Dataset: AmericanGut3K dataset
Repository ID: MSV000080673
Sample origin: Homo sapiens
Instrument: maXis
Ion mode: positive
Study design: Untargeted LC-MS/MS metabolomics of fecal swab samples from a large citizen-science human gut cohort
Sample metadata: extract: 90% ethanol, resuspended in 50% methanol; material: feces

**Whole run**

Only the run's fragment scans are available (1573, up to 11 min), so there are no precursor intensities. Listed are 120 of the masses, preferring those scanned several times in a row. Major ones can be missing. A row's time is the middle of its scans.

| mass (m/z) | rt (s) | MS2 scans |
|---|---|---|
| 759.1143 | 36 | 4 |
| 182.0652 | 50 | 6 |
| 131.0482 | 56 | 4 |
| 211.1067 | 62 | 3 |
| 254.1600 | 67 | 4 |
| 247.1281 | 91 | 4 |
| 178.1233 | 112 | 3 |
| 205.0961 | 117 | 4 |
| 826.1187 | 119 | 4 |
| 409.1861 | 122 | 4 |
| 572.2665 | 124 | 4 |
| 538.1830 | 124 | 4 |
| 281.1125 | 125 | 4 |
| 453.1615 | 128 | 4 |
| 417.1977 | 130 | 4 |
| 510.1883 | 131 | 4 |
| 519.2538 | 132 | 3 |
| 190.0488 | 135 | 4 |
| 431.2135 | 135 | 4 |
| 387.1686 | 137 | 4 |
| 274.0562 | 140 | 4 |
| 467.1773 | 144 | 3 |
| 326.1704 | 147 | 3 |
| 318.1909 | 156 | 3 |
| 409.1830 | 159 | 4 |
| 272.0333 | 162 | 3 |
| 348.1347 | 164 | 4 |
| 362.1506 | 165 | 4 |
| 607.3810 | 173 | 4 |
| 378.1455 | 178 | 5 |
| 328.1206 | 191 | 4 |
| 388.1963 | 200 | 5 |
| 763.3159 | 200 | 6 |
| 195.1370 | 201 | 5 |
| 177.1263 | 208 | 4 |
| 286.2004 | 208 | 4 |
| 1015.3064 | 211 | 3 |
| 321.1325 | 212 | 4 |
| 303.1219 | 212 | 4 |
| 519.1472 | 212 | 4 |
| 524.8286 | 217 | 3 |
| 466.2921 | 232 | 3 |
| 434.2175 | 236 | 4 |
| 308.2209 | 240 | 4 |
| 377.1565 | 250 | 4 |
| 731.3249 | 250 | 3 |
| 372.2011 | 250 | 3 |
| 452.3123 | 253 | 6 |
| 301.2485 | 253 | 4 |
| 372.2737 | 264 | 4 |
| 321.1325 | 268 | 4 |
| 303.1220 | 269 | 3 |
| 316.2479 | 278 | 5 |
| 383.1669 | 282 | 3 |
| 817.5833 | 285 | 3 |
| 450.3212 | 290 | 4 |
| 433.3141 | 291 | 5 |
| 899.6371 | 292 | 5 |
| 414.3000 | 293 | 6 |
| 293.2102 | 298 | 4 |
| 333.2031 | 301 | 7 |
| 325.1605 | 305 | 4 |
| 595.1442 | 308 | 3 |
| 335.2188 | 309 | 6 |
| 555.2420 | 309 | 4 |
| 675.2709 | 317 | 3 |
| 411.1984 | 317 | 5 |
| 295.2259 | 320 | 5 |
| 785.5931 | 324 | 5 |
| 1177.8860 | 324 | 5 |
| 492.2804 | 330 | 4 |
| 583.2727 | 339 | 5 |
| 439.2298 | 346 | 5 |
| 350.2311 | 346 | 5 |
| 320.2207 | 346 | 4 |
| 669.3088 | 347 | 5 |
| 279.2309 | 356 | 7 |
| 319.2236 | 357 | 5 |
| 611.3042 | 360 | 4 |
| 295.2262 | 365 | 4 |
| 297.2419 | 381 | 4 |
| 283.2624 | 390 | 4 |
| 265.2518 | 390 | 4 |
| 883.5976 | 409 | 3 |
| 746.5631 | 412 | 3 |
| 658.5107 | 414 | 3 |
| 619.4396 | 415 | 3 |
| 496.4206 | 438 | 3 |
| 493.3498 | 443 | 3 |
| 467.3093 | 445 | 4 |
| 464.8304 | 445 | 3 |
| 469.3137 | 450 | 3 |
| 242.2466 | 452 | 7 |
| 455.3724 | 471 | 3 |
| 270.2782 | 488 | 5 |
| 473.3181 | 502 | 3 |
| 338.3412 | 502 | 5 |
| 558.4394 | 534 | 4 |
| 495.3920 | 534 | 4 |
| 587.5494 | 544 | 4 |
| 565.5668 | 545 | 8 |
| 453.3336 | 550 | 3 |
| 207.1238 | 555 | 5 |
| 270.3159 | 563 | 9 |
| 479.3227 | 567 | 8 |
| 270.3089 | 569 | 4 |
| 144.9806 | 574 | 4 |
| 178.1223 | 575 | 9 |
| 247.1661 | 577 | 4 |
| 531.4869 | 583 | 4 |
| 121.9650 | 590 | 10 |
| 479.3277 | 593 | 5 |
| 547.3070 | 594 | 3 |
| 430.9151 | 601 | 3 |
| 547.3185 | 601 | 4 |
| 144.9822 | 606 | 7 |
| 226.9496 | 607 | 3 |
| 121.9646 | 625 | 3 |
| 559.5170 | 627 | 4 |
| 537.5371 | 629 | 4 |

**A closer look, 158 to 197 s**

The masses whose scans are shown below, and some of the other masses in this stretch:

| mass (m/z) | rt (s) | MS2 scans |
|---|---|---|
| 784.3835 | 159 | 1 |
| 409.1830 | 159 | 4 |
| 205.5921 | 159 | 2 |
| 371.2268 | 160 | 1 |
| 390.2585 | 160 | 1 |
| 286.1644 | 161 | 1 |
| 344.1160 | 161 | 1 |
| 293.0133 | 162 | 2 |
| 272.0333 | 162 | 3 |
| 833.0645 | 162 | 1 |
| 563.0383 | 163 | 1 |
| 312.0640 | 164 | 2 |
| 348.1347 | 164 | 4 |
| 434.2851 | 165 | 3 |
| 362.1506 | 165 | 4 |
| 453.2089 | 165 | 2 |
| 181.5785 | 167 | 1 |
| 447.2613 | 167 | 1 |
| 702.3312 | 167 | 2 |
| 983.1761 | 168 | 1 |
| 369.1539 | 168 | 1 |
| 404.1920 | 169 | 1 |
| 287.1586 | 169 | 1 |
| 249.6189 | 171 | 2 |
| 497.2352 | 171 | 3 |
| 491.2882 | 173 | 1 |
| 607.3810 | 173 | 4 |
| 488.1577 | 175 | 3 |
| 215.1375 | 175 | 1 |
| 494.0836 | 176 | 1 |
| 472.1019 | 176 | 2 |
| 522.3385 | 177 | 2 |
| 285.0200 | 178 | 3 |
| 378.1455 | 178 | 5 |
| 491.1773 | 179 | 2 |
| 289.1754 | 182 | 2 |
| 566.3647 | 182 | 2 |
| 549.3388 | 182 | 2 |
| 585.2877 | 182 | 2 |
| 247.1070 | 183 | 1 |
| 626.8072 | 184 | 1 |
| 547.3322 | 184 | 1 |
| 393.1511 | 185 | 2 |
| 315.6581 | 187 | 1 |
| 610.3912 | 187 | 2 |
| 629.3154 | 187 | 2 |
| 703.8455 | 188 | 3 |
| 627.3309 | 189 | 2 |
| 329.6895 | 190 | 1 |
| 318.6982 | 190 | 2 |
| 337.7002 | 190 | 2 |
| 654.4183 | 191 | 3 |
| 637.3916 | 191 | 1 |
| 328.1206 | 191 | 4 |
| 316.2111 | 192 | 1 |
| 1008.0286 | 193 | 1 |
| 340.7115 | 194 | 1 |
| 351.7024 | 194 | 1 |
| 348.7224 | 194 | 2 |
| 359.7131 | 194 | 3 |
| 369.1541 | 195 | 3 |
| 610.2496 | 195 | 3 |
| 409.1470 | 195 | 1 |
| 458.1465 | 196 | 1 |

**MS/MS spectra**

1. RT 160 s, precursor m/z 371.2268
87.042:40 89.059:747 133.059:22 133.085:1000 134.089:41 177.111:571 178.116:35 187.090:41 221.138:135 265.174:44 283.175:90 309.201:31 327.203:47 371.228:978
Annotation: [M+H]+ of C16H34O9, probably Octaethylene glycol, OCCOCCOCCOCCOCCOCCOCCOCCO. Likely class: Organooxygen compounds.
Chance of each structure for C16H34O9 [M+H]+: Octaethylene glycol, OCCOCCOCCOCCOCCOCCOCCOCCO 89% | none of these 11%
Annotated peaks: m/z 89.059 C4H9O2+ from *CCOCCO | m/z 133.085 C6H13O3+ from *CCOCCOCCO | m/z 177.111 C8H17O4+ from *CCOCCOCCOCCO | m/z 221.138 C10H21O5+ from *CCOCCOCCOCCOCCO | m/z 283.175 C12H27O7+ from *OCCOCCOCCOCCOCCOCCO | m/z 371.228 C16H35O9+ precursor

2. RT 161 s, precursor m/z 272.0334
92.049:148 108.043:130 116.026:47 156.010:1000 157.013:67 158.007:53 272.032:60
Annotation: [M+H]+ of C9H10N4O2S2; best candidate, uncertain: sulfamethizole, Cc1nnc(NS(=O)(=O)c2ccc(N)cc2)s1. What was isolated is the M+1 isotope of that ion.

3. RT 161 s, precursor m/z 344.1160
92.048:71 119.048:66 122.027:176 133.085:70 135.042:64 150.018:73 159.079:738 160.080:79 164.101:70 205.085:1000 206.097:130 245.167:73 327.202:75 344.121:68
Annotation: By mass alone: 92.048 C6H6N+.

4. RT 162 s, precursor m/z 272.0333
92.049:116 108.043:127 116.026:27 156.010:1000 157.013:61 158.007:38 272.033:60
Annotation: [M+H]+ of C9H10N4O2S2; best candidate, uncertain: sulfamethizole, Cc1nnc(NS(=O)(=O)c2ccc(N)cc2)s1. What was isolated is the M+1 isotope of that ion.

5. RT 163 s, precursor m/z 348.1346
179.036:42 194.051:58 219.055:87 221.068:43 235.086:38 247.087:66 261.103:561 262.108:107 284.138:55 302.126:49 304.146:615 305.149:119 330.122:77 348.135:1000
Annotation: The ion is C17H19FN3O4+.

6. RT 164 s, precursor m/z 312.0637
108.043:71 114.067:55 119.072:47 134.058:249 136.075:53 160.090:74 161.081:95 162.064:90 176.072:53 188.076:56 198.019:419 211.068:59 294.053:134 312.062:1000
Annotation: C12H14N3O5S+; most likely C12H13N3O5S as [M+H]+. No structure assigned.

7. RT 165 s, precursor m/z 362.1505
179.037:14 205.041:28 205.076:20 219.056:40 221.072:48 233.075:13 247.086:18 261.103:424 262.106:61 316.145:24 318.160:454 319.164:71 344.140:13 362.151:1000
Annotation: Neutral formula C18H20FN3O4 ([M+H]+); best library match Levofloxacin, SMILES n12cc(C(=O)O)c(=O)c3cc(F)c(N4CCN(C)CC4)c(c31)OCC2C.
Annotated peaks: m/z 205.041 C10H6FN2O2+ loss of C8H15NO2 | m/z 205.076 C11H10FN2O+ loss of C7H11NO3 | m/z 219.056 C11H8FN2O2+ loss of C7H13NO2 | m/z 221.072 C11H10FN2O2+ loss of C7H11NO2 | m/z 233.075 C17H10F+ | m/z 261.103 C14H14FN2O2+ loss of C4H7NO2 | m/z 316.145 C17H19FN3O2+ loss of CH2O2 | m/z 318.160 C17H21FN3O2+ loss of CO2 | m/z 344.140 C18H19FN3O3+ loss of H2O | m/z 362.151 C18H21FN3O4+ precursor

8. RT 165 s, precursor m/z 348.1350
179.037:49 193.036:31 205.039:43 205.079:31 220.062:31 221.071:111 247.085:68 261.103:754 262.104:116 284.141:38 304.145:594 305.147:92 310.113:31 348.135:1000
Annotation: [M+H]+ of C17H18FN3O4, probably Ofloxacin impurity e, CC1COc2c(N3CCNCC3)c(F)cc3c(=O)c(C(=O)O)cn1c23. Likely class: Quinolines and derivatives.
Chance of each structure for C17H18FN3O4 [M+H]+: Ofloxacin impurity e, CC1COc2c(N3CCNCC3)c(F)cc3c(=O)c(C(=O)O)cn1c23 75% | none of these 25%
Annotated peaks: m/z 205.039 C10H6FN2O2+ loss of C7H13NO2 | m/z 221.071 C11H10FN2O2+ loss of C6H9NO2 | m/z 261.103 C14H14FN2O2+ loss of C3H5NO2 | m/z 304.145 C16H19FN3O2+ loss of CO2 | m/z 348.135 C17H19FN3O4+ precursor

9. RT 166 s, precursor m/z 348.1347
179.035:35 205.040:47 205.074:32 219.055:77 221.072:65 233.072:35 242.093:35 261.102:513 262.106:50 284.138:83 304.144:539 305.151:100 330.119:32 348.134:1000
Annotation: [M+H]+ of C17H18FN3O4, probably Ofloxacin impurity e, CC1COc2c(N3CCNCC3)c(F)cc3c(=O)c(C(=O)O)cn1c23.
Chance of each structure for C17H18FN3O4 [M+H]+: Ofloxacin impurity e, CC1COc2c(N3CCNCC3)c(F)cc3c(=O)c(C(=O)O)cn1c23 75% | none of these 25%
Annotated peaks: m/z 205.040 C10H6FN2O2+ loss of C7H13NO2 | m/z 205.074 C14H9N2+ | m/z 219.055 C11H8FN2O2+ loss of C6H11NO2 | m/z 221.072 C11H10FN2O2+ loss of C6H9NO2 | m/z 233.072 C12H10FN2O2+ loss of C5H9NO2 | m/z 304.144 C16H19FN3O2+ loss of CO2 | m/z 348.134 C17H19FN3O4+ precursor

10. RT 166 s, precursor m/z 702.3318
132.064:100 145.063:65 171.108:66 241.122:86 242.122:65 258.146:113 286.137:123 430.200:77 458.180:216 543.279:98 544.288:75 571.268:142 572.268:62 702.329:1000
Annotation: C29H48N7O13+; most likely C29H47N7O13 as [M+H]+. No structure assigned.
Annotated peaks: m/z 145.063 C10H9O+ | m/z 242.122 C8H20NO7+ | m/z 286.137 C12H20N3O5+ | m/z 458.180 C13H28N7O11+ | m/z 544.288 C19H42N7O11+ loss of C10H6O2 | m/z 702.329 C29H48N7O13+ precursor

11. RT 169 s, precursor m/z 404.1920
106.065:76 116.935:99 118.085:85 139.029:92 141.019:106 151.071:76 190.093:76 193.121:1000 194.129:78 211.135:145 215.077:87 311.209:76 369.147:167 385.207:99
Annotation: By mass alone: 118.085 C5H12NO2+, 106.065 C7H8N+.

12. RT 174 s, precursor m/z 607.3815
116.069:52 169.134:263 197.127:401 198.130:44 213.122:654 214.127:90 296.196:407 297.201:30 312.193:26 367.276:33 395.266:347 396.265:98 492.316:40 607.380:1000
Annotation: Tentatively CC(C)C(NC(=O)C1CCCN1)C(=O)NC(C(=O)NC(C(=O)N1CCCC1C(=O)N1CCCC1C(=O)O)C(C)C)C(C)C or a related isomer (C30H50N6O7, [M+H]+).
Annotated peaks: m/z 116.069 C5H10NO2+ | m/z 197.127 C10H17N2O2+ | m/z 213.122 C10H17N2O3+ | m/z 296.196 C15H26N3O3+ | m/z 395.266 C25H35N2O2+ | m/z 492.316 C25H42N5O5+ loss of C5H9NO2 | m/z 607.380 C30H51N6O7+ precursor

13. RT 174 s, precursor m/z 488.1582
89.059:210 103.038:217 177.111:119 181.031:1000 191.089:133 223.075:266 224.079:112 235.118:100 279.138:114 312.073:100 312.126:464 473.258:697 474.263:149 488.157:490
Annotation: Mass differences fit C6H8O6 to 312.126. By mass alone: 103.038 C4H7O3+, 89.059 C4H9O2+.

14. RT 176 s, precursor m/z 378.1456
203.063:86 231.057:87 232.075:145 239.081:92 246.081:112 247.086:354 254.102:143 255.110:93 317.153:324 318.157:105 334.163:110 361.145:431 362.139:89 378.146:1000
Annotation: Best ion formula, uncertain: C18H21FN3O5+. Likely class: Quinolines and derivatives.
Annotated peaks: m/z 254.102 C12H16NO5+ loss of C6H5FN2 | m/z 255.110 C12H17NO5+• | m/z 317.153 C17H20FN3O2+• | m/z 378.146 C18H21FN3O5+ precursor

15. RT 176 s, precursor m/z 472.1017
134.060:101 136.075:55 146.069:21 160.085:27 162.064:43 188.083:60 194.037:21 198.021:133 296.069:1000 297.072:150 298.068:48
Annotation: C18H22N3O10S+; most likely C18H21N3O10S as [M+H]+. No structure assigned.
Chance of each structure for C18H21N3O10S [M+H]+: CC(=O)Nc1ccc(S(=O)(=O)N(c2cc(C)on2)C2OC(C(=O)O)C(O)C(O)C2O)cc1 (in silico) 18% | CC(=O)Nc1ccc(S(=O)(=O)Nc2cc(CC3OC(C(=O)O)C(O)C(O)C3O)on2)cc1 (in silico) 3% | none of these 79%
Annotated peaks: m/z 134.060 C8H8NO+ | m/z 136.075 C8H10NO+ | m/z 162.064 C8H8N3O+ | m/z 188.083 C7H14N3OS+ | m/z 198.021 C8H8NO3S+ | m/z 296.069 C12H14N3O4S+ loss of C6H8O6

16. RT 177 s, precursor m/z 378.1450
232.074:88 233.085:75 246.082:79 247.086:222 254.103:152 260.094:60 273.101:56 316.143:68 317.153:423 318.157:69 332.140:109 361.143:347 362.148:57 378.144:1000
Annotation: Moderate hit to Levofloxacin N-oxide, c1(C(=O)O)cn2c3c(c(N4CC[N+](C)([O-])CC4)c(F)cc3c1=O)OCC2C; C18H20FN3O5 as [M+H]+. The formula is firmer than the structure.
Annotated peaks: m/z 254.103 C15H14N2O2+• | m/z 273.101 C15H14FN2O2+ loss of C3H7NO3 | m/z 316.143 C17H19FN3O2+ loss of CH2O3 | m/z 317.153 C17H20FN3O2+• | m/z 332.140 C17H19FN3O3+ loss of CH2O2 | m/z 361.143 C18H20FN3O4+• | m/z 378.144 C18H21FN3O5+ precursor

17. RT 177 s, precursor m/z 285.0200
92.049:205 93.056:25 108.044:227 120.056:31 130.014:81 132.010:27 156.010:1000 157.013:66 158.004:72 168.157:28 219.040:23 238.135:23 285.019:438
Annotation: [M+H]+ of C10H9ClN4O2S, probably Sulfachloropyridazine, Nc1ccc(S(=O)(=O)Nc2ccc(Cl)nn2)cc1. Likely class: Benzene and substituted derivatives.
Chance of each structure for C10H9ClN4O2S [M+H]+: Sulfachloropyridazine, Nc1ccc(S(=O)(=O)Nc2ccc(Cl)nn2)cc1 89% | Sulfaclozine, Nc1ccc(S(=O)(=O)Nc2cncc(Cl)n2)cc1 4% | none of these 7%
Annotated peaks: m/z 92.049 C6H6N+ from *c1ccc(N)cc1 | m/z 108.044 C6H6NO+ loss of C4H4ClN3OS | m/z 156.010 C6H6NO2S+ from *S(=O)(=O)c1ccc(N)cc1 | m/z 285.019 C10H10ClN4O2S+ precursor

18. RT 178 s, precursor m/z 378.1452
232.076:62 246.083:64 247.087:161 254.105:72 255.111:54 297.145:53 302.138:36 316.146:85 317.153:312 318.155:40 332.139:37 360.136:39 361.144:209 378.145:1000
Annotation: [M+H]+ of C18H20FN3O5, probably Levofloxacin N-oxide, CC1COc2c(N3CC[N+](C)([O-])CC3)c(F)cc3c(=O)c(C(=O)O)cn1c23. Likely class: Quinolines and derivatives.
Chance of each structure for C18H20FN3O5 [M+H]+: Levofloxacin N-oxide, CC1COc2c(N3CC[N+](C)([O-])CC3)c(F)cc3c(=O)c(C(=O)O)cn1c23 72% | CC1COc2c(N3CCN(C)CC3)c(F)cc3c2[N+]1([O-])C=C(C(=O)O)C3=O 5% | none of these 23%
Annotated peaks: m/z 247.087 C13H12FN2O2+ loss of C5H9NO3 | m/z 255.111 C15H15N2O2+ loss of C3H6FNO3 | m/z 297.145 C17H19N3O2+• | m/z 317.153 C17H20FN3O2+• | m/z 332.139 C17H19FN3O3+ loss of CH2O2 | m/z 378.145 C18H21FN3O5+ precursor

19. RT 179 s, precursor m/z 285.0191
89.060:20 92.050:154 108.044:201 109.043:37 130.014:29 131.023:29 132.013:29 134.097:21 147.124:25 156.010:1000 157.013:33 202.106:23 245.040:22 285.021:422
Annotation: [M+H]+ of C10H9ClN4O2S, probably Sulfachloropyridazine, Nc1ccc(S(=O)(=O)Nc2ccc(Cl)nn2)cc1.
Chance of each structure for C10H9ClN4O2S [M+H]+: Sulfachloropyridazine, Nc1ccc(S(=O)(=O)Nc2ccc(Cl)nn2)cc1 89% | Sulfaclozine, Nc1ccc(S(=O)(=O)Nc2cncc(Cl)n2)cc1 4% | none of these 7%
Annotated peaks: m/z 92.050 C6H6N+ from *c1ccc(N)cc1 | m/z 108.044 C6H6NO+ loss of C4H4ClN3OS | m/z 156.010 C6H6NO2S+ from *S(=O)(=O)c1ccc(N)cc1 | m/z 285.021 C10H10ClN4O2S+ precursor

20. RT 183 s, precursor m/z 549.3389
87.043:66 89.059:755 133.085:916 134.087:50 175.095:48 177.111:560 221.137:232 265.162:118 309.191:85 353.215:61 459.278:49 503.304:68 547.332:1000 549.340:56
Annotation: By mass alone: 89.059 C4H9O2+, 87.043 C4H7O2+.

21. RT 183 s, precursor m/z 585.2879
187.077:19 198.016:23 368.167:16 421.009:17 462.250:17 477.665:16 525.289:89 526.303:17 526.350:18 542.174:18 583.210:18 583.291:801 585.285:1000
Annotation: Best ion formula, uncertain: C24H50KO13+. This scan alone may not settle the call.

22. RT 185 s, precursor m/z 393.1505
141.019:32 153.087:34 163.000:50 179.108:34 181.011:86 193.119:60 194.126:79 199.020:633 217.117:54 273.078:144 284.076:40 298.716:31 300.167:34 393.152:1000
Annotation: The ion is C18H26NaO8+.
Annotated peaks: m/z 153.087 C7H14NaO2+ | m/z 163.000 C6H4NaO4+ | m/z 181.011 C6H6NaO5+ | m/z 193.119 C10H18NaO2+ | m/z 199.020 C6H8NaO6+ loss of C12H18O2 | m/z 393.152 C18H26NaO8+ precursor

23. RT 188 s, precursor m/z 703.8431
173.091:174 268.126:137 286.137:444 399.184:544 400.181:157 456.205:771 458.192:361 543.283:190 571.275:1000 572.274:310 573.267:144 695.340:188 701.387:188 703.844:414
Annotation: By mass alone: 173.091 C7H13N2O3+.

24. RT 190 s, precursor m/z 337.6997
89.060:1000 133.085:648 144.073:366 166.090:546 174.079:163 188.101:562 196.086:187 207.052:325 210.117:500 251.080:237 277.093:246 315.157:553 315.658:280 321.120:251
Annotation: By mass alone: 133.085 C6H13O3+, 89.060 C4H9O2+.

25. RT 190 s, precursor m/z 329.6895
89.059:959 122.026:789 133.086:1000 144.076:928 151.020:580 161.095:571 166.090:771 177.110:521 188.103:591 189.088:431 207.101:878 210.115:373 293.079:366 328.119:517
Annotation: By mass alone: 89.059 C4H9O2+.

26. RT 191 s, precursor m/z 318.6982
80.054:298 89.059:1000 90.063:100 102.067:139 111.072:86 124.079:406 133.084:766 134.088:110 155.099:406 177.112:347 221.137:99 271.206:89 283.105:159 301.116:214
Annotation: By mass alone: 89.059 C4H9O2+.

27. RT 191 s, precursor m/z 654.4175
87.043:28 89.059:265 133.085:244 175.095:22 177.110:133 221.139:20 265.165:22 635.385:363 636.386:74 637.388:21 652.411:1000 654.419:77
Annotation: [M+NH4]+ of C28H58O15; best candidate, uncertain: HO-PEG14-OH, OCCOCCOCCOCCOCCOCCOCCOCCOCCOCCOCCOCCOCCOCCO. What was isolated is the M+2 isotope of that ion.

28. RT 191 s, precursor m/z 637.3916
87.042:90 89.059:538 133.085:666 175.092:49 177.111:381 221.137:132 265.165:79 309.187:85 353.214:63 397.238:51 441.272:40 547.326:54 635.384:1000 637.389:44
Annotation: Best ion formula, uncertain: C28H59O15+. What was isolated is the M+2 isotope of that ion.

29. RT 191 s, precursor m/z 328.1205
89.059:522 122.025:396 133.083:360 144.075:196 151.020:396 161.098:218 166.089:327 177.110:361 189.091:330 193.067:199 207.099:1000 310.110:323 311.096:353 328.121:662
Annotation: The ion is C15H22NO5S+. This scan alone may not settle the call.

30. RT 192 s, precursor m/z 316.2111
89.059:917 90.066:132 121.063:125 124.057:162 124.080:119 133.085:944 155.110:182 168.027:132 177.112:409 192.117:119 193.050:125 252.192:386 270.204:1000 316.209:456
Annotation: Best ion formula, uncertain: C16H30NO5+.
Annotated peaks: m/z 89.059 C4H9O2+ | m/z 133.085 C6H13O3+ loss of C10H17NO2 | m/z 270.204 C15H28NO3+ loss of CH2O2 | m/z 316.209 C16H30NO5+ precursor

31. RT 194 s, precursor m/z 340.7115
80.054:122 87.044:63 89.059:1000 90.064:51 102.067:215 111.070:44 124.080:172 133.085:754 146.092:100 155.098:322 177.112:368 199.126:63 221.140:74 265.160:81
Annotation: By mass alone: 89.059 C4H9O2+, 87.044 C4H7O2+.

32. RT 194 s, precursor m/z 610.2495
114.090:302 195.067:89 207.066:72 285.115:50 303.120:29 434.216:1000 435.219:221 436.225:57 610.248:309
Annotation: C29H40NO13+; most likely C29H39NO13 as [M+H]+. No structure assigned.
Chance of each structure for C29H39NO13 [M+H]+: COc1c(C)c2c(c(OC3OC(C(=O)O)C(O)C(O)C3O)c1CC=C(C)CCC(=O)OCCN1CCOCC1)C(=O)OC2 (in silico) 21% | none of these 79%
Annotated peaks: m/z 114.090 C6H12NO+ | m/z 285.115 C10H21O9+ | m/z 434.216 C23H32NO7+ loss of C6H8O6 | m/z 610.248 C29H40NO13+ precursor

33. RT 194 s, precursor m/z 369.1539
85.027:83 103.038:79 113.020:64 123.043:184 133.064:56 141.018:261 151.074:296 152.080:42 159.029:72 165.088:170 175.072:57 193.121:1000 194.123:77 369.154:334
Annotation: Best ion formula, uncertain: C18H25O8+.
Annotated peaks: m/z 85.027 C4H5O2+ | m/z 103.038 C4H7O3+ | m/z 123.043 C7H7O2+ | m/z 133.064 C9H9O+ | m/z 141.018 C6H5O4+ | m/z 151.074 C9H11O2+ | m/z 159.029 C6H7O5+ | m/z 193.121 C12H17O2+ loss of C6H8O6 | m/z 369.154 C18H25O8+ precursor

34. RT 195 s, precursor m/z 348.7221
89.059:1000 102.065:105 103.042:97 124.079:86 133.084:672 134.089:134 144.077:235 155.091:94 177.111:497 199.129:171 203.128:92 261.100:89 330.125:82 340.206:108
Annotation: By mass alone: 89.059 C4H9O2+.

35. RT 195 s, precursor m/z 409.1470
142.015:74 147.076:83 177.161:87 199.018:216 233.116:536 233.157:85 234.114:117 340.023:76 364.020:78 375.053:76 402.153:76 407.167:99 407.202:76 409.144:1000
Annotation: Ranked ion formulas (unconfirmed): C20H24F2N2O3P+, score 0.90. The first would be C20H23F2N2O3P as [M+H]+.

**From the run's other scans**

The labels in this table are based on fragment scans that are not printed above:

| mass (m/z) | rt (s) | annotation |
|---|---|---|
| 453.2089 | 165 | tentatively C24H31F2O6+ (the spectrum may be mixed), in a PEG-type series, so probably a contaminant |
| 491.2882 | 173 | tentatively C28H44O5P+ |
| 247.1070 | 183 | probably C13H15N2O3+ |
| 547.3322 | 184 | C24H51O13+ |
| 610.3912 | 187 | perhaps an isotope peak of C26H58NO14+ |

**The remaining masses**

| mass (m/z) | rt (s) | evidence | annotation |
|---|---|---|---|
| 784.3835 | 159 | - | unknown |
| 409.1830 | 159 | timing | probably [M+K]+ of the molecule that gives 371.2268 (likely Octaethylene glycol), usually a lab contaminant |
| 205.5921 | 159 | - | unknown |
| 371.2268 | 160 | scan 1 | likely Octaethylene glycol, C16H34O9 [M+H]+, usually a lab contaminant |
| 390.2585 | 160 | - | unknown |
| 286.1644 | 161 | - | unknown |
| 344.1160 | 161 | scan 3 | unknown |
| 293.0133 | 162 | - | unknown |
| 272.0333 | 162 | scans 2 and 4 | perhaps an isotope peak of C9H11N4O2S2+ |
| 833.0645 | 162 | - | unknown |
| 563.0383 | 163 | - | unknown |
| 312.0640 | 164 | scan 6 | probably C12H13N3O5S [M+H]+ |
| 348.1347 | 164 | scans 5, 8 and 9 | likely Ofloxacin impurity e, C17H18FN3O4 [M+H]+ |
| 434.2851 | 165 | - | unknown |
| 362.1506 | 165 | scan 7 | putatively Levofloxacin, C18H20FN3O4 [M+H]+ |
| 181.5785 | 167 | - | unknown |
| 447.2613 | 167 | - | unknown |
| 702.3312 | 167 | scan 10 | probably C29H47N7O13 [M+H]+ |
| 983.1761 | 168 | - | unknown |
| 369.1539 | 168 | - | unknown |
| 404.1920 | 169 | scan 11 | unknown |
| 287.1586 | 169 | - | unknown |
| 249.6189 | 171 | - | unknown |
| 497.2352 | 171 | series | probably a PEG-type polymer or detergent, in a series 44.026 Da apart in neutral mass |
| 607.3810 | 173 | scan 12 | tentatively CC(C)C(NC(=O)C1CCCN1)C(=O)NC(C(=O)NC(C(=O)N1CCCC1C(=O)N1CCCC1C(=O)O)C(C)C)C(C)C or an isomer, C30H50N6O7 [M+H]+ |
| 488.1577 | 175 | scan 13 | unknown |
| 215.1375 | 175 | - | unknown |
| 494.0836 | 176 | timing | probably [M+Na]+ of the molecule that gives 472.1019 (C18H21N3O10S) |
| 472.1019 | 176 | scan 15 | probably C18H21N3O10S [M+H]+ |
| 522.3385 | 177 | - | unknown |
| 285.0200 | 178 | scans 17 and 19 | likely Sulfachloropyridazine, C10H9ClN4O2S [M+H]+, often an added standard |
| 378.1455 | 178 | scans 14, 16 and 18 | likely Levofloxacin N-oxide, C18H20FN3O5 [M+H]+ |
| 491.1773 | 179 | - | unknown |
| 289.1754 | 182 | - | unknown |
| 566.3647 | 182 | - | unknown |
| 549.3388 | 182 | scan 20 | unknown |
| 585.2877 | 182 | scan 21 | tentatively C24H50KO13+ |
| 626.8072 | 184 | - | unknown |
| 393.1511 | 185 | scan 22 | C18H26NaO8+ |
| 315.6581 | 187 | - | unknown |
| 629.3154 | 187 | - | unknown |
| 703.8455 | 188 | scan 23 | unknown |
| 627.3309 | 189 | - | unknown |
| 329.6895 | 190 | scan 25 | unknown |
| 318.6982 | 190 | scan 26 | unknown |
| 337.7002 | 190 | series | probably a PEG-type polymer or detergent, in a series 44.026 Da apart in neutral mass |
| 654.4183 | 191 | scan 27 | perhaps an isotope peak of C28H62NO15+ |
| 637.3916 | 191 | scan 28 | perhaps an isotope peak of C28H59O15+ |
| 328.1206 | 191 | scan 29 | probably C15H22NO5S+ |
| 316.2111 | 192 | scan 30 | tentatively C16H30NO5+ |
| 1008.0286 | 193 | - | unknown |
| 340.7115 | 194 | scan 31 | unknown |
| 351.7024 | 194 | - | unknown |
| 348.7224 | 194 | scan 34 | unknown |
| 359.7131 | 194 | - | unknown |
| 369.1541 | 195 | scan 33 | tentatively C18H25O8+ |
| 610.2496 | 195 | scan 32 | probably C29H39NO13 [M+H]+ |
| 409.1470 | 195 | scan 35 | unknown |
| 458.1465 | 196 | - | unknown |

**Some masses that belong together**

- At 160 s, 2 masses probably come from one molecule, likely Octaethylene glycol (C16H34O9), usually a lab contaminant: 371.2268 [M+H]+ and 409.1830 [M+K]+.
- At 176 s, 2 masses probably come from one molecule, C18H21N3O10S: 472.1019 [M+H]+ and 494.0836 [M+Na]+.